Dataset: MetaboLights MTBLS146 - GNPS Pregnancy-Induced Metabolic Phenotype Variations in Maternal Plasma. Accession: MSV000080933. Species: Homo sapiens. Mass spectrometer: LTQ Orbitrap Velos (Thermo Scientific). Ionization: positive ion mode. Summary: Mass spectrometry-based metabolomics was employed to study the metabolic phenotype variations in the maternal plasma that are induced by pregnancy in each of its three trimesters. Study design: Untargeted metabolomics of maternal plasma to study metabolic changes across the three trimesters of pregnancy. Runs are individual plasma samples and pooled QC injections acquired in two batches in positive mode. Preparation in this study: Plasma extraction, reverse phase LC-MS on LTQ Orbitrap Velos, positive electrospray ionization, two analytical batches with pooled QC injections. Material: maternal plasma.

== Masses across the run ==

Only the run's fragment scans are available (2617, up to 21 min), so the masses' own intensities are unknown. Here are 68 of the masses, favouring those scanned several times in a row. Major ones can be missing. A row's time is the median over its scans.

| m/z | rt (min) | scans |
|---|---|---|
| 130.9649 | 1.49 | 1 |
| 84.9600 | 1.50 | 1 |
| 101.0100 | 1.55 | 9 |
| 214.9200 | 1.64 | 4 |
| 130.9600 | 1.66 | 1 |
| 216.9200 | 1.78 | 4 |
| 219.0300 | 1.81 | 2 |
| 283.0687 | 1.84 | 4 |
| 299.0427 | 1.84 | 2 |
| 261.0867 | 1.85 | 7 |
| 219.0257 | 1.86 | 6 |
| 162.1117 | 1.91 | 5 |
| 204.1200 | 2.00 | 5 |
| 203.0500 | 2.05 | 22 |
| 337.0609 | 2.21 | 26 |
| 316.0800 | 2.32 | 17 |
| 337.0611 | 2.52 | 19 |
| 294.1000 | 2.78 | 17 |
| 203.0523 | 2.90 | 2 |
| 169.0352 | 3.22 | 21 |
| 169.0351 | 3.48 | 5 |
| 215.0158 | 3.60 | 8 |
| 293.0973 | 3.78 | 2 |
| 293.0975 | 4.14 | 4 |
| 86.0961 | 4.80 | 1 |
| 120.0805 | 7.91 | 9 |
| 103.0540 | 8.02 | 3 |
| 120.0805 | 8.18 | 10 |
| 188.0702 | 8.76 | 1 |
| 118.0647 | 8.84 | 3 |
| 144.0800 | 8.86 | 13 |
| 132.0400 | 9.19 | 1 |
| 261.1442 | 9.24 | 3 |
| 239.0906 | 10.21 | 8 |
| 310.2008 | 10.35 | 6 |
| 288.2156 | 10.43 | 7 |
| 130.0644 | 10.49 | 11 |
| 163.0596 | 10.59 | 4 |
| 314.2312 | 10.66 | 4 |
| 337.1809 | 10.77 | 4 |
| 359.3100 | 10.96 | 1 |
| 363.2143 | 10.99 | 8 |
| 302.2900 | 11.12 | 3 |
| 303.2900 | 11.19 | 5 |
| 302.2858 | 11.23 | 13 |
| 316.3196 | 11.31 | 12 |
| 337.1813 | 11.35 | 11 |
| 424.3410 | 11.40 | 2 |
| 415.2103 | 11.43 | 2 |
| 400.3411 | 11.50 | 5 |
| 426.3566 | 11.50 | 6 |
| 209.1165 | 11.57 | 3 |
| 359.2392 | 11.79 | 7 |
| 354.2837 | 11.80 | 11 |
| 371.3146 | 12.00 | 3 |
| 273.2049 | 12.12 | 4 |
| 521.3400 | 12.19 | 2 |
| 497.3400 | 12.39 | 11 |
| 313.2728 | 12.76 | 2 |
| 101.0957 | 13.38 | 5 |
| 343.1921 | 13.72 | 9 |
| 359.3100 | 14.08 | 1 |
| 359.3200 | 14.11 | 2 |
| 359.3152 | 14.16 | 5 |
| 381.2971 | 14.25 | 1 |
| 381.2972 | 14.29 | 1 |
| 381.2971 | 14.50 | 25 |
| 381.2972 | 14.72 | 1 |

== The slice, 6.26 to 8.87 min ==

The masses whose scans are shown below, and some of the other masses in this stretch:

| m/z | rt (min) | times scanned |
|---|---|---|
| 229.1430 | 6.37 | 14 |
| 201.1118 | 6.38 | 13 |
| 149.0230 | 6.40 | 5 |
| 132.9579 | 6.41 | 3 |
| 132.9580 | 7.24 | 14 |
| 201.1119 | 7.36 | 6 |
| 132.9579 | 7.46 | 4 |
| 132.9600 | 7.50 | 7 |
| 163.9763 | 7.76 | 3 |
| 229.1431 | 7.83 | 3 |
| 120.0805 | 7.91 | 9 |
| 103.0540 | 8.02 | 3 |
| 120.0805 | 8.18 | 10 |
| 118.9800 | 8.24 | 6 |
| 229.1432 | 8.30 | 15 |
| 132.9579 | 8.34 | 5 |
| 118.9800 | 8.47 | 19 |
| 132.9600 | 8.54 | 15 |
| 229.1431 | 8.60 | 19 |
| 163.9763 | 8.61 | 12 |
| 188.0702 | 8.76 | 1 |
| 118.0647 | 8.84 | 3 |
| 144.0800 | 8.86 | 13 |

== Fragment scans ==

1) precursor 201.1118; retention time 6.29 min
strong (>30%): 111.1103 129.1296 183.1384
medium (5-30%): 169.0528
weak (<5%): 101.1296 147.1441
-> Ion formula probably C10H17O4+. A better scan would help confirm this. Some main peaks are unassigned, so the spectrum may be mixed.

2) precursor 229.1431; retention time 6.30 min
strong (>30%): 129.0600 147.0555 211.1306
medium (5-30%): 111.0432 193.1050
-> Ion formula probably C12H21O4+. A better scan would help confirm this.

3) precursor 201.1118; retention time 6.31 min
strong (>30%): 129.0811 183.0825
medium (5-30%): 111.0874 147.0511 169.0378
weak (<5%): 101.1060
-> Ion formula probably C10H17O4+. A better scan would help confirm this. Some main peaks are unassigned, so the spectrum may be mixed.

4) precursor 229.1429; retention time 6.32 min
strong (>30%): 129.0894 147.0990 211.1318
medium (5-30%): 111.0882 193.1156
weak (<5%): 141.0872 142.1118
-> Ion formula probably C12H21O4+. A better scan would help confirm this. Confidence 0.67.
Peak formulas, by exact mass:
  211.1318 = C12H19O3+ loss of H2O

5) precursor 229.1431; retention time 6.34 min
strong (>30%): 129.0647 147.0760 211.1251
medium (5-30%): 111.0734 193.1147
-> C12H21O4+; most likely C12H20O4 as [M+H]+. No structure assigned. Some main peaks are unassigned, so the spectrum may be mixed.

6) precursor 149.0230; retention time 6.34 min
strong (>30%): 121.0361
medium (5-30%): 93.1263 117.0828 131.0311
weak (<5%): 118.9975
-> Ion formula probably C8H5O3+. A better scan would help confirm this. Some main peaks are unassigned, so the spectrum may be mixed.

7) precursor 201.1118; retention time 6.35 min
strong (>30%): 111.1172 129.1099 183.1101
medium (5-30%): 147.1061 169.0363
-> Ion formula probably C10H17O4+. A better scan would help confirm this. Some main peaks are unassigned, so the spectrum may be mixed.

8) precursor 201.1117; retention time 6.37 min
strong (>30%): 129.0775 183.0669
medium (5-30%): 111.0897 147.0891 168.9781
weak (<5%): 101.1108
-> Ion formula probably C10H17O4+. A better scan would help confirm this. Some main peaks are unassigned, so the spectrum may be mixed.

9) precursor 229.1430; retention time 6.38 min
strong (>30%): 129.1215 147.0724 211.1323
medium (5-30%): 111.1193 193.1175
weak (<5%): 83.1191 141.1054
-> Ion formula probably C12H21O4+. Confidence 0.79.
Peak formulas, by exact mass:
  211.1323 = C12H19O3+ loss of H2O

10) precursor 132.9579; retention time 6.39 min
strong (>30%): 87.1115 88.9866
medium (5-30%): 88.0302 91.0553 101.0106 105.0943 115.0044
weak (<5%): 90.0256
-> Reads as inorganic or metal-containing ion. A better scan would help confirm this. Confidence 0.69.

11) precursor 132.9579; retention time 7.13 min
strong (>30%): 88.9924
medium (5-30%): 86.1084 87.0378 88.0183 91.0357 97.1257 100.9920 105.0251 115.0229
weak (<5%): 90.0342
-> Reads as inorganic or metal-containing ion. A better scan would help confirm this. Confidence 0.74.

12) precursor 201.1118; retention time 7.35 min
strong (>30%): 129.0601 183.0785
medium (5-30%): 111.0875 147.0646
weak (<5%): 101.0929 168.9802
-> Ion formula probably C10H17O4+. A better scan would help confirm this. Some main peaks are unassigned, so the spectrum may be mixed.

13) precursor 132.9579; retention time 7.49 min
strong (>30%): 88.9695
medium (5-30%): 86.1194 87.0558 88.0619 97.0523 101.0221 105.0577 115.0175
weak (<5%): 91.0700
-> Reads as inorganic or metal-containing ion. A better scan would help confirm this. Confidence 0.74.

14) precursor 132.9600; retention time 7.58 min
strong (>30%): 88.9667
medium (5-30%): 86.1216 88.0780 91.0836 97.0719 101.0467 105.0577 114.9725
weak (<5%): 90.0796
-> Reads as inorganic or metal-containing ion. A better scan would help confirm this. Confidence 0.78.

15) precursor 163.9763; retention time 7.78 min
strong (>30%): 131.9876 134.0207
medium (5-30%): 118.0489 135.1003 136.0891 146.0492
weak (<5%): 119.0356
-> Reads as inorganic or metal-containing ion. A better scan would help confirm this. Confidence 0.77.

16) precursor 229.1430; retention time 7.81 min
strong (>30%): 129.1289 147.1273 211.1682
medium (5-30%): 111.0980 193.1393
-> Ion formula probably C12H21O4+. A better scan would help confirm this. Some main peaks are unassigned, so the spectrum may be mixed.

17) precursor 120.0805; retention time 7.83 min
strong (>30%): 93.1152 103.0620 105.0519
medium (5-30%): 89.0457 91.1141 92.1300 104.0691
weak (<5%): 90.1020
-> Ion formula probably C8H10N+. A better scan would help confirm this. Some main peaks are unassigned, so the spectrum may be mixed.

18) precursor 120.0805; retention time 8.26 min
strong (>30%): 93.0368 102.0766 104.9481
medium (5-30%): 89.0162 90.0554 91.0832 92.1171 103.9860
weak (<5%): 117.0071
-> Ion formula probably C8H10N+. A better scan would help confirm this. Some main peaks are unassigned, so the spectrum may be mixed.

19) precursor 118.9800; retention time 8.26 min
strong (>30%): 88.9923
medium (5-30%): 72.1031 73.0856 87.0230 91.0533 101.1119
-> Reads as inorganic or metal-containing ion. A better scan would help confirm this. Confidence 0.78.

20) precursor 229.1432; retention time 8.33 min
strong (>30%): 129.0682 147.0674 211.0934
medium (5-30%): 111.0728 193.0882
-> Ion formula probably C12H21O4+. A better scan would help confirm this. Some main peaks are unassigned, so the spectrum may be mixed.

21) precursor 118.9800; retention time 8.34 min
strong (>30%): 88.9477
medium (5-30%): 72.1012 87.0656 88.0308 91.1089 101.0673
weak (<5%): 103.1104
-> Reads as inorganic or metal-containing ion. A better scan would help confirm this. Confidence 0.78.

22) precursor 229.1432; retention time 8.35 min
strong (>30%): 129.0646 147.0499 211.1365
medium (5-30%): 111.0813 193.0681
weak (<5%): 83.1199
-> Ion formula probably C12H21O4+. A better scan would help confirm this.

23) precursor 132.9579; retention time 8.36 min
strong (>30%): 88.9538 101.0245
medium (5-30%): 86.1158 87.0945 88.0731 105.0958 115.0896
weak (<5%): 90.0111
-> Reads as inorganic or metal-containing ion. A better scan would help confirm this. Confidence 0.59.

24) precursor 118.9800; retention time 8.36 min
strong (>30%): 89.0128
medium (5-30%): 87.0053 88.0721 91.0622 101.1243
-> Reads as inorganic or metal-containing ion. A better scan would help confirm this. Confidence 0.78.

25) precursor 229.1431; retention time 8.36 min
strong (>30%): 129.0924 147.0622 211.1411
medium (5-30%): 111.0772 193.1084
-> Ion formula probably C12H21O4+. A better scan would help confirm this. Some main peaks are unassigned, so the spectrum may be mixed.

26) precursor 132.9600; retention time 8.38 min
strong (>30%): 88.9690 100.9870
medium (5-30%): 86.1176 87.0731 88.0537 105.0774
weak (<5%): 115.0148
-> Reads as inorganic or metal-containing ion. A better scan would help confirm this. Confidence 0.78.

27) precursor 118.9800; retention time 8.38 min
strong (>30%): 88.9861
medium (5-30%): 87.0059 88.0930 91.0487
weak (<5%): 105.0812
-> Reads as inorganic or metal-containing ion. A better scan would help confirm this. Confidence 0.78.

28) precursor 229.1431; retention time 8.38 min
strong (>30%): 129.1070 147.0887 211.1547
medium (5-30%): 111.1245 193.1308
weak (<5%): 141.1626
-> Ion formula probably C12H21O4+. A better scan would help confirm this. Some main peaks are unassigned, so the spectrum may be mixed.

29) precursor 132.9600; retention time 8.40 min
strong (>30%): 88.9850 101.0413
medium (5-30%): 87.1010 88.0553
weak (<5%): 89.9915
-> Reads as inorganic or metal-containing ion. A better scan would help confirm this. Confidence 0.78.

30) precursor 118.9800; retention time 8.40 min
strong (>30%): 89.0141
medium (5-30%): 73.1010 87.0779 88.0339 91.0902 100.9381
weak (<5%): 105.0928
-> Reads as inorganic or metal-containing ion. A better scan would help confirm this. Confidence 0.78.

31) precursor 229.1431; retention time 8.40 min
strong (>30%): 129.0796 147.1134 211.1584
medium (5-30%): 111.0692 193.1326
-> Ion formula probably C12H21O4+. A better scan would help confirm this. Some main peaks are unassigned, so the spectrum may be mixed.

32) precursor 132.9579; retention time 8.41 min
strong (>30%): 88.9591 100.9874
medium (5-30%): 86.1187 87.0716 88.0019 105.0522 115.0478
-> Reads as inorganic or metal-containing ion. A better scan would help confirm this. Confidence 0.55.

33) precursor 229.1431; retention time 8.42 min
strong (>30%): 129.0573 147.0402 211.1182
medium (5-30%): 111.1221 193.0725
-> Ion formula probably C12H21O4+. A better scan would help confirm this. Some main peaks are unassigned, so the spectrum may be mixed.

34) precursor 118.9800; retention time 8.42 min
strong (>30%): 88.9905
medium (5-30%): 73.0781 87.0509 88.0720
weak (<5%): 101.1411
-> Reads as inorganic or metal-containing ion. A better scan would help confirm this. Confidence 0.78.

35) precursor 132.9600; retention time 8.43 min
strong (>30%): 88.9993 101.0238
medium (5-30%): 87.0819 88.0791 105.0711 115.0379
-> Reads as inorganic or metal-containing ion. A better scan would help confirm this. Confidence 0.78.

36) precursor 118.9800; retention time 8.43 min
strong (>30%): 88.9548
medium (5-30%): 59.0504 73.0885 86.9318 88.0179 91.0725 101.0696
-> Reads as inorganic or metal-containing ion. Confidence 0.80.

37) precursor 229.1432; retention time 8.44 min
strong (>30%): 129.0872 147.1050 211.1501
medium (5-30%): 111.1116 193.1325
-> Ion formula probably C12H21O4+. A better scan would help confirm this. Some main peaks are unassigned, so the spectrum may be mixed.

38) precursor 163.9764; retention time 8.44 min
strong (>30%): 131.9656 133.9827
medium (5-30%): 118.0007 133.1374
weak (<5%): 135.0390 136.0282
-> Reads as inorganic or metal-containing ion. A better scan would help confirm this. Confidence 0.72.

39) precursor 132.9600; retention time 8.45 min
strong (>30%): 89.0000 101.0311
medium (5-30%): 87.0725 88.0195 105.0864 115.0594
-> Reads as inorganic or metal-containing ion. A better scan would help confirm this. Confidence 0.78.

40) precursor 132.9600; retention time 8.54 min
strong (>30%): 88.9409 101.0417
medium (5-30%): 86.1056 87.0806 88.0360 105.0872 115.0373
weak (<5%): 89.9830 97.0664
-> Reads as inorganic or metal-containing ion. A better scan would help confirm this. Confidence 0.78.

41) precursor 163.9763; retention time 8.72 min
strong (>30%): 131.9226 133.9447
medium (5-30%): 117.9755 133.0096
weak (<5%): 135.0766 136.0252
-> Reads as inorganic or metal-containing ion. A better scan would help confirm this. Confidence 0.76.

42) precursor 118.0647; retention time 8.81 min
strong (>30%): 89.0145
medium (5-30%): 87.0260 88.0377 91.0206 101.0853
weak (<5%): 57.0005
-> Ion formula probably C8H8N+. A better scan would help confirm this. Some main peaks are unassigned, so the spectrum may be mixed.

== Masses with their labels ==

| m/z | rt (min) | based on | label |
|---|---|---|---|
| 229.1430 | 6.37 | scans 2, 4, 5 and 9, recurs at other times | probably C12H20O4 [M+H]+ (the spectrum may be mixed) (perhaps background, or a peak's tail) |
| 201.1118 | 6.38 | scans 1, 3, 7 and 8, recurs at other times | tentatively C10H17O4+ (the spectrum may be mixed) (perhaps background, or a peak's tail) |
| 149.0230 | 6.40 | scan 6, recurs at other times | tentatively C8H5O3+ (the spectrum may be mixed) (perhaps background, or a peak's tail) |
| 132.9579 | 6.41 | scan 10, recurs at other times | probably an inorganic or metal-containing ion (perhaps background, or a peak's tail) |
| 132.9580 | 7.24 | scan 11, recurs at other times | probably an inorganic or metal-containing ion (perhaps background, or a peak's tail) |
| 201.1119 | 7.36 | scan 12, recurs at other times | tentatively C10H17O4+ (the spectrum may be mixed) (perhaps background, or a peak's tail) |
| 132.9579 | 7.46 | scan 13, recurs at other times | probably an inorganic or metal-containing ion (perhaps background, or a peak's tail) |
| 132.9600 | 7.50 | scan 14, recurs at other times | probably an inorganic or metal-containing ion (perhaps background, or a peak's tail) |
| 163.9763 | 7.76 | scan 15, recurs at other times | probably an inorganic or metal-containing ion (perhaps background, or a peak's tail) |
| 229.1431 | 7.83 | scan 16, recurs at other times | tentatively C12H21O4+ (the spectrum may be mixed) (perhaps background, or a peak's tail) |
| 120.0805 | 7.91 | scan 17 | tentatively C8H10N+ (the spectrum may be mixed) |
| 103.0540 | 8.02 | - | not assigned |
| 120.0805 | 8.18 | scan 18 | tentatively C8H10N+ (the spectrum may be mixed) |
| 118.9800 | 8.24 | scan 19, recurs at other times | probably an inorganic or metal-containing ion (perhaps background, or a peak's tail) |
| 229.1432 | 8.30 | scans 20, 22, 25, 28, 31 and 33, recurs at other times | tentatively C12H21O4+ (the spectrum may be mixed) (perhaps background, or a peak's tail) |
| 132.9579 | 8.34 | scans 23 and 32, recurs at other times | probably an inorganic or metal-containing ion (perhaps background, or a peak's tail) |
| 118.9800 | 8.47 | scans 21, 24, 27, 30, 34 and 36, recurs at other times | probably an inorganic or metal-containing ion (perhaps background, or a peak's tail) |
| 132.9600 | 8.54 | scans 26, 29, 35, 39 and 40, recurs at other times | probably an inorganic or metal-containing ion (perhaps background, or a peak's tail) |
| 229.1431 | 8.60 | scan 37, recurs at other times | tentatively C12H21O4+ (the spectrum may be mixed) (perhaps background, or a peak's tail) |
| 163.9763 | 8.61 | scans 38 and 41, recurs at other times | probably an inorganic or metal-containing ion (perhaps background, or a peak's tail) |
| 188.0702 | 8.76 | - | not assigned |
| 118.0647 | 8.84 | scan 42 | tentatively C8H8N+ (the spectrum may be mixed) |
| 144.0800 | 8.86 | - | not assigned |